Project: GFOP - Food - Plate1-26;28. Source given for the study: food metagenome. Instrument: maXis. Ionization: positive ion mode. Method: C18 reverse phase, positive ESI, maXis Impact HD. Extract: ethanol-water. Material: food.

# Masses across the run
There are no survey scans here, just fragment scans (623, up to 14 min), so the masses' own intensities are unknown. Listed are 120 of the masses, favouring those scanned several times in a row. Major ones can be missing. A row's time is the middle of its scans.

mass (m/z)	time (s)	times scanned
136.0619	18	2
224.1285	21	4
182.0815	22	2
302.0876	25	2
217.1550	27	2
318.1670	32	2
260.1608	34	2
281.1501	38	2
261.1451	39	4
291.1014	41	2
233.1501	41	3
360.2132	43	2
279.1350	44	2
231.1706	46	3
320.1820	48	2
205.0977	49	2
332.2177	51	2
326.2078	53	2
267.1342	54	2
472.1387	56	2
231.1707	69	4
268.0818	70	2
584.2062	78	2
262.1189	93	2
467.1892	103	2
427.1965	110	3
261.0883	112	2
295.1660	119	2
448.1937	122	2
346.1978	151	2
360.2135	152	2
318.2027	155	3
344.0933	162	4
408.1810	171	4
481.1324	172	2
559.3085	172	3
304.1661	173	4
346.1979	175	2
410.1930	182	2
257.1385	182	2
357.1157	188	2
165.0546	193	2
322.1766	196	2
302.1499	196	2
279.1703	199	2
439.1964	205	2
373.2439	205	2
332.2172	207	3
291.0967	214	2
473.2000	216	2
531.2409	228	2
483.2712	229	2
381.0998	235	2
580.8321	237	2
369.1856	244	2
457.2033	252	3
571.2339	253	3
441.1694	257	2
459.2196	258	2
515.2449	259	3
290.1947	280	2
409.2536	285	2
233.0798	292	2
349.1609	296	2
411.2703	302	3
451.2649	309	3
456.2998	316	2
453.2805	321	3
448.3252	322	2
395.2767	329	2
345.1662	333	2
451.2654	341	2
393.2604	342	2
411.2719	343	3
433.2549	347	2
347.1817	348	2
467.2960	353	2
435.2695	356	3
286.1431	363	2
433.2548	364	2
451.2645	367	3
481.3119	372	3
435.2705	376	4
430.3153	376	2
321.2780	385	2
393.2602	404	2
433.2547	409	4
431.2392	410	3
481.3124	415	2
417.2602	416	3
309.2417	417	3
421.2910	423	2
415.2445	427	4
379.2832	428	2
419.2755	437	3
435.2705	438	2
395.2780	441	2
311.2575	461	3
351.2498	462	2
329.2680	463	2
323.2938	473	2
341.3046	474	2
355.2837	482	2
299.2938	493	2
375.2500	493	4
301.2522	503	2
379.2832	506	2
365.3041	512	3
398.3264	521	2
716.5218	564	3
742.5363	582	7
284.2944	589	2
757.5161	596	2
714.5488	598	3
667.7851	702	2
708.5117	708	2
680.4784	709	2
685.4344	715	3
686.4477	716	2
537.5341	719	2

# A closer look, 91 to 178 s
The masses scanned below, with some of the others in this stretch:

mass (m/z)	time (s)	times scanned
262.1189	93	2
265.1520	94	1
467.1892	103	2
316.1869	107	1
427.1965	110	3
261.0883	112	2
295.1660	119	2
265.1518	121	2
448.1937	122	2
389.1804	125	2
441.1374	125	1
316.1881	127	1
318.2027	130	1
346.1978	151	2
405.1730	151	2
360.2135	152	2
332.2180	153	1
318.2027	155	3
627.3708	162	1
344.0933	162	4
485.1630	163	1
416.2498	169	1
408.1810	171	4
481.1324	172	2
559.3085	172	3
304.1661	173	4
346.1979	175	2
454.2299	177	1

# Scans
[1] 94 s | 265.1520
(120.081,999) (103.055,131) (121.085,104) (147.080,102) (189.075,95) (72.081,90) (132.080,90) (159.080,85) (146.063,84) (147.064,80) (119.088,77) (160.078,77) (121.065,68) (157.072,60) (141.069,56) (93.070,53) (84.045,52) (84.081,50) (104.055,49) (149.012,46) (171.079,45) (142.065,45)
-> C14H21N2O3+; most likely C14H20N2O3 as [M+H]+. No structure assigned. (p = 0.75).
Annotated peaks: 171.079 C12H11O+; 159.080 C11H11O+; 147.080 C10H11O+; 142.065 C10H8N+; 141.069 C11H9+; 132.080 C9H10N+; 121.065 C8H9O+; 120.081 C8H10N+; 103.055 C8H7+; 93.070 C7H9+; 84.081 C5H10N+; 84.045 C4H6NO+; 72.081 C4H10N+

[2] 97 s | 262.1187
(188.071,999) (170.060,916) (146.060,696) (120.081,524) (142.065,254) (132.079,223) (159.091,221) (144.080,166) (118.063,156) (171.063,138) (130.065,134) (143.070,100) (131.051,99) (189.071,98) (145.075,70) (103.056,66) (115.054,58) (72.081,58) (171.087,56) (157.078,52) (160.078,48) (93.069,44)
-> C13H16N3O3+; most likely C13H15N3O3 as [M+H]+. No structure assigned. (p = 0.83).
Annotated peaks: 188.071 C11H10NO2+; 170.060 C11H8NO+; 159.091 C10H11N2+; 146.060 C9H8NO+; 145.075 C9H9N2+; 144.080 C10H10N+; 142.065 C10H8N+; 132.079 C9H10N+; 130.065 C9H8N+; 120.081 C8H10N+; 115.054 C9H7+; 93.069 C7H9+; 72.081 C4H10N+
Structure candidates for C13H15N3O3 [M+H]+, most likely first: Glycyl-tryptophan, NCC(=O)NC(Cc1c[nH]c2ccccc12)C(=O)O 0.49; other 0.51

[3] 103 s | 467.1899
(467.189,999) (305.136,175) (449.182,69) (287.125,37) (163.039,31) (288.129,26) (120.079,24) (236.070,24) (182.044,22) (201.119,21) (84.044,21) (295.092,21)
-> Mass differences fit H2O to 449.182, C6H10O5 to 305.136, C6H12O6 to 287.125. Formula candidates: C22H28N4NaO6+, score 0.20.

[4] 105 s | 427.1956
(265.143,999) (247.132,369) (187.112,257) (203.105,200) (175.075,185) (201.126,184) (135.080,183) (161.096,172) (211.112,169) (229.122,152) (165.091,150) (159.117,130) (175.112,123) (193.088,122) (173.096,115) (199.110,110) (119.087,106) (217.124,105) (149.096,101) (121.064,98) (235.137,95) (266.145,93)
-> C21H31O9+; most likely C21H30O9 as [M+H]+. No structure assigned. (p = 0.92).
Annotated peaks: 265.143 C15H21O4+; 247.132 C15H19O3+; 229.122 C15H17O2+; 217.124 C14H17O2+; 211.112 C15H15O+; 203.105 C13H15O2+; 201.126 C14H17O+; 199.110 C14H15O+; 187.112 C13H15O+; 175.112 C12H15O+; 175.075 C11H11O2+; 173.096 C12H13O+; 165.091 C10H13O2+; 161.096 C11H13O+; 159.117 C12H15+; 149.096 C10H13O+; 135.080 C9H11O+; 121.064 C8H9O+; 119.087 C9H11+

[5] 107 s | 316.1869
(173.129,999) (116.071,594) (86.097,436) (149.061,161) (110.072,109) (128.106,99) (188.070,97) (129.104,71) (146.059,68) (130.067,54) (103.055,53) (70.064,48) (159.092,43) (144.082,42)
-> C14H26N3O5+; most likely C14H25N3O5 as [M+H]+. No structure assigned. (p = 0.95).
Annotated peaks: 188.070 C11H10NO2+; 173.129 C8H17N2O2+; 159.092 C10H11N2+; 149.061 C9H9O2+; 146.059 C9H8NO+; 144.082 C10H10N+; 130.067 C9H8N+; 128.106 C7H14NO+; 116.071 C5H10NO2+; 103.055 C8H7+; 86.097 C5H12N+; 70.064 C4H8N+
Structure candidates for C14H25N3O5 [M+H]+, most likely first: Ser-Ile-Pro, CCC(C)C(NC(=O)C(N)CO)C(=O)N1CCCC1C(=O)O 0.22; Ser-Leu-Pro, CC(C)CC(NC(=O)C(N)CO)C(=O)N1CCCC1C(=O)O 0.17; other 0.61

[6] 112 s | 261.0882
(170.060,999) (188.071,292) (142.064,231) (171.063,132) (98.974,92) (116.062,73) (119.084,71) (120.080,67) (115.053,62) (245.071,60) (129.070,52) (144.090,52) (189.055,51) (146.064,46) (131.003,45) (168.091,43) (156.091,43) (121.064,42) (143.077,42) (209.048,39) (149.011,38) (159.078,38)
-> [M+H]+ of C13H12N2O4; best candidate, uncertain: O=C(O)C1Cc2c([nH]c3ccccc23)C(C(=O)O)N1. (p = 0.55).
Annotated peaks: 189.055 C11H9O3+; 188.071 C11H10NO2+; 170.060 C11H8NO+; 142.064 C10H8N+; 129.070 C10H9+; 121.064 C8H9O+; 120.080 C8H10N+; 119.084 C9H11+; 115.053 C9H7+
Structure candidates for C13H12N2O4 [M+H]+, most likely first: O=C(O)C1Cc2c([nH]c3ccccc23)C(C(=O)O)N1 0.55; other 0.45

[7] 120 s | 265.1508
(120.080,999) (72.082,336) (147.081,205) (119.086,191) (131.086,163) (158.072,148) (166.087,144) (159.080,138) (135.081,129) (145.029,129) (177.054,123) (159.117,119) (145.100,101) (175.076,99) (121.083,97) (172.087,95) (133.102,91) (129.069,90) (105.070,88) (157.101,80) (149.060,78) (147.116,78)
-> Low-mass fragments fit 72.082 C4H10N+.

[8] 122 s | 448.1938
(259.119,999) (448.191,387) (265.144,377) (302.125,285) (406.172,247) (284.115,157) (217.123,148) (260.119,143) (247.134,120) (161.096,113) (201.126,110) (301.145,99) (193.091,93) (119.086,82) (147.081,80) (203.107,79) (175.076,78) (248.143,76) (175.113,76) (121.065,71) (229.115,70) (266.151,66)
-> [M+H]+ of C19H25N7O6; best candidate, uncertain: NC1=NC2NCC(CNc3ccc(C(=O)NC(CCC(=O)O)C(=O)O)cc3)NC2C(=O)N1. This scan alone may not settle the call. (p = 0.52).
Annotated peaks: 448.191 C19H26N7O6+ precursor; 406.172 C18H24N5O6+; 302.125 C14H16N5O3+; 266.151 C13H20N3O3+; 260.119 C17H14N3+; 229.115 C5H17N4O6+; 217.123 C14H17O2+; 203.107 C13H15O2+; 175.113 C12H15O+; 175.076 C11H11O2+; 161.096 C11H13O+; 147.081 C10H11O+; 121.065 C8H9O+; 119.086 C9H11+
Structure candidates for C19H25N7O6 [M+H]+, most likely first: NC1=NC2NCC(CNc3ccc(C(=O)NC(CCC(=O)O)C(=O)O)cc3)NC2C(=O)N1 0.52; other 0.48

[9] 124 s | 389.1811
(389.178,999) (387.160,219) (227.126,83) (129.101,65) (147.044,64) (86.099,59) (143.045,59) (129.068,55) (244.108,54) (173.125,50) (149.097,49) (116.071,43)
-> Mass differences fit C6H10O5 to 227.126. Low-mass fragments fit 116.071 C5H10NO2+.

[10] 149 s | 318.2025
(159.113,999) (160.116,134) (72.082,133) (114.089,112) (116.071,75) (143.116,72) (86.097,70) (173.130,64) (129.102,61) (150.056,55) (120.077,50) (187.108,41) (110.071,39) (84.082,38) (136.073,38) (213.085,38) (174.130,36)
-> C14H28N3O5+; most likely C14H27N3O5 as [M+H]+. No structure assigned. (p = 0.98). Likely class: Carboxylic acids and derivatives.
Annotated peaks: 187.108 C8H15N2O3+; 173.130 C8H17N2O2+; 159.113 C7H15N2O2+; 150.056 C8H8NO2+; 129.102 C6H13N2O+; 120.077 C3H10N3O2+; 116.071 C5H10NO2+; 86.097 C5H12N+; 72.082 C4H10N+
Structure candidates for C14H27N3O5 [M+H]+, most likely first: Ser-Val-Leu, CC(C)CC(NC(=O)C(NC(=O)C(N)CO)C(C)C)C(=O)O 0.14; Ser-Val-Ile, CCC(C)C(NC(=O)C(NC(=O)C(N)CO)C(C)C)C(=O)O 0.07; other 0.79

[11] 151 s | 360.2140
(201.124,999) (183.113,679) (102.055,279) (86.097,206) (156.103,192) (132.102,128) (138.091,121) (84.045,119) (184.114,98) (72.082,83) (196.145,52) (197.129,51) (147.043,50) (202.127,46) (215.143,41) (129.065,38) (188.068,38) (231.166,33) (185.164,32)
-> Tentatively Glu-Val-Leu, CC(C)CC(NC(=O)C(NC(=O)C(N)CCC(=O)O)C(C)C)C(=O)O or a related isomer (C16H29N3O6, [M+H]+). (p = 0.51).
Annotated peaks: 215.143 C15H19O+; 201.124 C9H17N2O3+; 197.129 C10H17N2O2+; 196.145 C10H18N3O+; 183.113 C9H15N2O2+; 156.103 C8H14NO2+; 147.043 C9H7O2+; 138.091 C8H12NO+; 132.102 C6H14NO2+; 102.055 C4H8NO2+; 86.097 C5H12N+; 84.045 C4H6NO+; 72.082 C4H10N+
Structure candidates for C16H29N3O6 [M+H]+, most likely first: Glu-Val-Leu, CC(C)CC(NC(=O)C(NC(=O)C(N)CCC(=O)O)C(C)C)C(=O)O 0.32; Glu-Val-Ile, CCC(C)C(NC(=O)C(NC(=O)C(N)CCC(=O)O)C(C)C)C(=O)O 0.11; other 0.57

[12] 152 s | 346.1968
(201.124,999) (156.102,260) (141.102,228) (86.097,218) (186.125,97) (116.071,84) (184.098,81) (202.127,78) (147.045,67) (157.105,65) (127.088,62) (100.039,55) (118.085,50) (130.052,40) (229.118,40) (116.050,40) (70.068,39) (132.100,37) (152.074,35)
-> C15H28N3O6+; most likely C15H27N3O6 as [M+H]+. No structure assigned. (p = 0.94).
Annotated peaks: 229.118 C10H17N2O4+; 201.124 C9H17N2O3+; 184.098 C9H14NO3+; 156.102 C8H14NO2+; 147.045 C9H7O2+; 141.102 C7H13N2O+; 127.088 C6H11N2O+; 118.085 C5H12NO2+; 116.071 C5H10NO2+; 100.039 C4H6NO2+; 86.097 C5H12N+
Structure candidates for C15H27N3O6 [M+H]+, most likely first: Asp-Ile-Val, CCC(C)C(NC(=O)C(N)CC(=O)O)C(=O)NC(C(=O)O)C(C)C 0.15; Asp-Leu-Val, CC(C)CC(NC(=O)C(N)CC(=O)O)C(=O)NC(C(=O)O)C(C)C 0.12; other 0.73

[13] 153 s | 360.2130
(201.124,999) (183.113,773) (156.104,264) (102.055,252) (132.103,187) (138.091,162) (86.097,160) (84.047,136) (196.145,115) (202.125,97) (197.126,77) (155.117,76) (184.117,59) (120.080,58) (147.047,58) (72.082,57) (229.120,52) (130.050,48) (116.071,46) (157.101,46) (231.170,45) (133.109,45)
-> Tentatively Glu-Val-Leu, CC(C)CC(NC(=O)C(NC(=O)C(N)CCC(=O)O)C(C)C)C(=O)O or a related isomer (C16H29N3O6, [M+H]+). (p = 0.51).
Annotated peaks: 231.170 C11H23N2O3+; 201.124 C9H17N2O3+; 196.145 C10H18N3O+; 183.113 C9H15N2O2+; 157.101 C12H13+; 155.117 C8H15N2O+; 138.091 C8H12NO+; 132.103 C6H14NO2+; 130.050 C5H8NO3+; 120.080 C8H10N+; 116.071 C5H10NO2+; 102.055 C4H8NO2+; 86.097 C5H12N+; 72.082 C4H10N+
Structure candidates for C16H29N3O6 [M+H]+, most likely first: Glu-Val-Leu, CC(C)CC(NC(=O)C(NC(=O)C(N)CCC(=O)O)C(C)C)C(=O)O 0.32; Glu-Val-Ile, CCC(C)C(NC(=O)C(NC(=O)C(N)CCC(=O)O)C(C)C)C(=O)O 0.11; other 0.57

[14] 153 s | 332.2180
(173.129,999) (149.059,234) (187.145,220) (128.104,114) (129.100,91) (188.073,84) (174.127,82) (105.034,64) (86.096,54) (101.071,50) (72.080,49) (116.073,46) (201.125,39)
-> C15H30N3O5+; most likely C15H29N3O5 as [M+H]+. No structure assigned. (p = 0.94).
Annotated peaks: 187.145 C9H19N2O2+; 174.127 C12H16N+; 173.129 C8H17N2O2+; 149.059 C9H9O2+; 105.034 C7H5O+; 101.071 C4H9N2O+; 86.096 C5H12N+; 72.080 C4H10N+
Structure candidates for C15H29N3O5 [M+H]+, most likely first: Thr-Val-Leu, CC(C)CC(NC(=O)C(NC(=O)C(N)C(C)O)C(C)C)C(=O)O 0.21; Thr-Val-Ile, CCC(C)C(NC(=O)C(NC(=O)C(N)C(C)O)C(C)C)C(=O)O 0.09; other 0.70

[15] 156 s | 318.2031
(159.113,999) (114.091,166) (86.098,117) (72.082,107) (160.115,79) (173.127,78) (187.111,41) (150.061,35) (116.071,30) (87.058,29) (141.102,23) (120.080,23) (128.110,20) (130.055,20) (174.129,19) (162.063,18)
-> C14H28N3O5+; most likely C14H27N3O5 as [M+H]+. No structure assigned. (p = 0.97). Likely class: Carboxylic acids and derivatives.
Annotated peaks: 187.111 C13H15O+; 173.127 C8H17N2O2+; 159.113 C7H15N2O2+; 114.091 C6H12NO+; 86.098 C5H12N+; 72.082 C4H10N+
Structure candidates for C14H27N3O5 [M+H]+, most likely first: Ser-Val-Leu, CC(C)CC(NC(=O)C(NC(=O)C(N)CO)C(C)C)C(=O)O 0.15; Ser-Val-Ile, CCC(C)C(NC(=O)C(NC(=O)C(N)CO)C(C)C)C(=O)O 0.12; other 0.73

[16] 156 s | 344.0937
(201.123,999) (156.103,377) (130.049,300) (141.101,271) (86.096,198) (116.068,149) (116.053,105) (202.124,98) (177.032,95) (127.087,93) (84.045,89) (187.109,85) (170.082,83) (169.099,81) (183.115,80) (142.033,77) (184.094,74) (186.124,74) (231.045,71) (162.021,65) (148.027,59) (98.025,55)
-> Low-mass fragments fit 98.025 C4H4NO2+, 86.096 C5H12N+, 84.045 C4H6NO+.

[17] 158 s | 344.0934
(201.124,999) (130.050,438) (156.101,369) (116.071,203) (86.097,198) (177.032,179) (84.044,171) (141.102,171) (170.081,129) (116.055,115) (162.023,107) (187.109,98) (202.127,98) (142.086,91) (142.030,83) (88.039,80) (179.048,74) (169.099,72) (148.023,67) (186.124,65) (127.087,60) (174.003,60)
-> Low-mass fragments fit 116.071 C5H10NO2+, 88.039 C3H6NO2+, 86.097 C5H12N+.

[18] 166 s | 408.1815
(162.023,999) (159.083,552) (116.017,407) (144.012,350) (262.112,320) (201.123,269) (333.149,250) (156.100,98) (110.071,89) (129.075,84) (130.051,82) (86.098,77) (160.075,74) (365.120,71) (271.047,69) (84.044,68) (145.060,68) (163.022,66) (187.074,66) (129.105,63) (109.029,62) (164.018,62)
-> C16H30N3O7S+; most likely C16H29N3O7S as [M+H]+. No structure assigned. (p = 0.73).
Annotated peaks: 333.149 C14H25N2O5S+; 262.112 C11H20NO4S+; 201.123 C9H17N2O3+; 163.022 C9H7OS+; 162.023 C5H8NO3S+; 160.075 C10H10NO+; 159.083 C8H15OS+; 145.060 C5H9N2O3+; 130.051 C5H8NO3+; 129.075 C7H13S+; 116.017 C4H6NOS+; 110.071 C5H8N3+; 109.029 C6H5O2+; 86.098 C5H12N+; 84.044 C4H6NO+

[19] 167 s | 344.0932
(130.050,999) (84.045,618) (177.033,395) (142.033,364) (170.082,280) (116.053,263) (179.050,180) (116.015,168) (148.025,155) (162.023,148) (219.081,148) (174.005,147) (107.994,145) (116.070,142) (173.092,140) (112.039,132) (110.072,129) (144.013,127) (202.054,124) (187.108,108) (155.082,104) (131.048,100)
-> Low-mass fragments fit 116.070 C5H10NO2+, 84.045 C4H6NO+.

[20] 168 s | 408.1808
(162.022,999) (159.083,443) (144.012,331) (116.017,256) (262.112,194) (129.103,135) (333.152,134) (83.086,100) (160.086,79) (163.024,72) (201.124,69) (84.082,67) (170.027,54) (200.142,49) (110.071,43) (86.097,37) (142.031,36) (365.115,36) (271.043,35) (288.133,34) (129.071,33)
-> C16H30N3O7S+; most likely C16H29N3O7S as [M+H]+. No structure assigned. (p = 0.96).
Annotated peaks: 262.112 C11H20NO4S+; 201.124 C9H17N2O3+; 200.142 C14H18N+; 170.027 C7H8NO2S+; 162.022 C5H8NO3S+; 144.012 C5H6NO2S+; 129.103 C6H13N2O+; 116.017 C4H6NOS+; 110.071 C5H8N3+; 84.082 C5H10N+; 83.086 C6H11+

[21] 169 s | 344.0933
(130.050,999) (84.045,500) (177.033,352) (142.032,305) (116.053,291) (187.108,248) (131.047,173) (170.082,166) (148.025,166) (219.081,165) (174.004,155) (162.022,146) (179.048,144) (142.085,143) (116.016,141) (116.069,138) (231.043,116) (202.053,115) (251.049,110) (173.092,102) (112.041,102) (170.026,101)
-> Low-mass fragments fit 116.069 C5H10NO2+, 112.041 C5H6NO2+, 84.045 C4H6NO+.

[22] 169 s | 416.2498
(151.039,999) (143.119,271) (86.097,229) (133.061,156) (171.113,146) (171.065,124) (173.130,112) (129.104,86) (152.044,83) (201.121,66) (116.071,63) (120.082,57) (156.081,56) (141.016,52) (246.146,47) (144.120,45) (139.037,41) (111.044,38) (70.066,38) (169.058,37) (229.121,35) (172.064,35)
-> C18H34N5O6+; most likely C18H33N5O6 as [M+H]+. No structure assigned. This scan alone may not settle the call. (p = 0.89).
Annotated peaks: 246.146 C10H20N3O4+; 173.130 C8H17N2O2+; 171.113 C8H15N2O2+; 156.081 C11H10N+; 151.039 C8H7O3+; 143.119 C7H15N2O+; 133.061 C4H9N2O3+; 129.104 C6H13N2O+; 120.082 C8H10N+; 116.071 C5H10NO2+; 86.097 C5H12N+

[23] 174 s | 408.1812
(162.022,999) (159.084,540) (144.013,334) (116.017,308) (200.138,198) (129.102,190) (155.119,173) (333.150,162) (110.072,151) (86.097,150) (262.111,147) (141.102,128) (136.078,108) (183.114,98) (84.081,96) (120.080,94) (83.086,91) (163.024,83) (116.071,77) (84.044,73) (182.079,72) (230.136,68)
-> C16H30N3O7S+; most likely C16H29N3O7S as [M+H]+. No structure assigned. (p = 0.74).
Annotated peaks: 333.150 C14H25N2O5S+; 262.111 C11H20NO4S+; 200.138 C9H18N3O2+; 183.114 C9H15N2O2+; 162.022 C5H8NO3S+; 159.084 C8H15OS+; 155.119 C8H15N2O+; 141.102 C7H13N2O+; 136.078 C5H14NOS+; 129.102 C6H13N2O+; 120.080 C8H10N+; 116.071 C5H10NO2+; 116.017 C4H6NOS+; 110.072 C5H8N3+; 86.097 C5H12N+; 84.081 C5H10N+; 84.044 C4H6NO+; 83.086 C6H11+

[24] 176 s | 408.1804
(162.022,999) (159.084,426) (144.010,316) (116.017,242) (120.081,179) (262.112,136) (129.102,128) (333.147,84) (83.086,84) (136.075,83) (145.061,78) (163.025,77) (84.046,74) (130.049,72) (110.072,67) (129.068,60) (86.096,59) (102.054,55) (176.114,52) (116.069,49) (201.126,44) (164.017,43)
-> C16H30N3O7S+; most likely C16H29N3O7S as [M+H]+. No structure assigned. (p = 0.74).
Annotated peaks: 333.147 C14H25N2O5S+; 262.112 C11H20NO4S+; 162.022 C5H8NO3S+; 159.084 C8H15OS+; 145.061 C5H9N2O3+; 144.010 C5H6NO2S+; 136.075 C8H10NO+; 130.049 C5H8NO3+; 129.102 C6H13N2O+; 120.081 C8H10N+; 116.069 C5H10NO2+; 116.017 C4H6NOS+; 110.072 C5H8N3+; 102.054 C4H8NO2+; 86.096 C5H12N+; 84.046 C4H6NO+; 83.086 C6H11+

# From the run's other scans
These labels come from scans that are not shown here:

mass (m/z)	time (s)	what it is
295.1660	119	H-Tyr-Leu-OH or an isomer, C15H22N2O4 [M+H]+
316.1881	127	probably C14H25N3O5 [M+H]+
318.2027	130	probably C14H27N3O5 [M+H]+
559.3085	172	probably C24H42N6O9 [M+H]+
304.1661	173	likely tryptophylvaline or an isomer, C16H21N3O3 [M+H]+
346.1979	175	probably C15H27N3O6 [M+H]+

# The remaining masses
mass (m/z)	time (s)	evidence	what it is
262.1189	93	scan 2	probably C13H15N3O3 [M+H]+
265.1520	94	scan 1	probably C14H20N2O3 [M+H]+
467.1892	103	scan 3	unlabelled
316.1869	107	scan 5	probably C14H25N3O5 [M+H]+
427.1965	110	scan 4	probably C21H30O9 [M+H]+
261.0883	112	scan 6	tentatively O=C(O)C1Cc2c([nH]c3ccccc23)C(C(=O)O)N1, C13H12N2O4 [M+H]+
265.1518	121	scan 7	unlabelled
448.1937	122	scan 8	tentatively NC1=NC2NCC(CNc3ccc(C(=O)NC(CCC(=O)O)C(=O)O)cc3)NC2C(=O)N1, C19H25N7O6 [M+H]+
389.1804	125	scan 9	unlabelled
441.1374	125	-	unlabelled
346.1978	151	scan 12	probably C15H27N3O6 [M+H]+
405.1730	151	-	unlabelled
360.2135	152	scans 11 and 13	tentatively Glu-Val-Leu or an isomer, C16H29N3O6 [M+H]+
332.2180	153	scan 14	probably C15H29N3O5 [M+H]+
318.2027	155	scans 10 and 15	probably C14H27N3O5 [M+H]+
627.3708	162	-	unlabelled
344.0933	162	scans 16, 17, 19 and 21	unlabelled
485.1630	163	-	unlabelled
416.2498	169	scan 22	probably C18H33N5O6 [M+H]+
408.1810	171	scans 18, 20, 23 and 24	probably C16H29N3O7S [M+H]+
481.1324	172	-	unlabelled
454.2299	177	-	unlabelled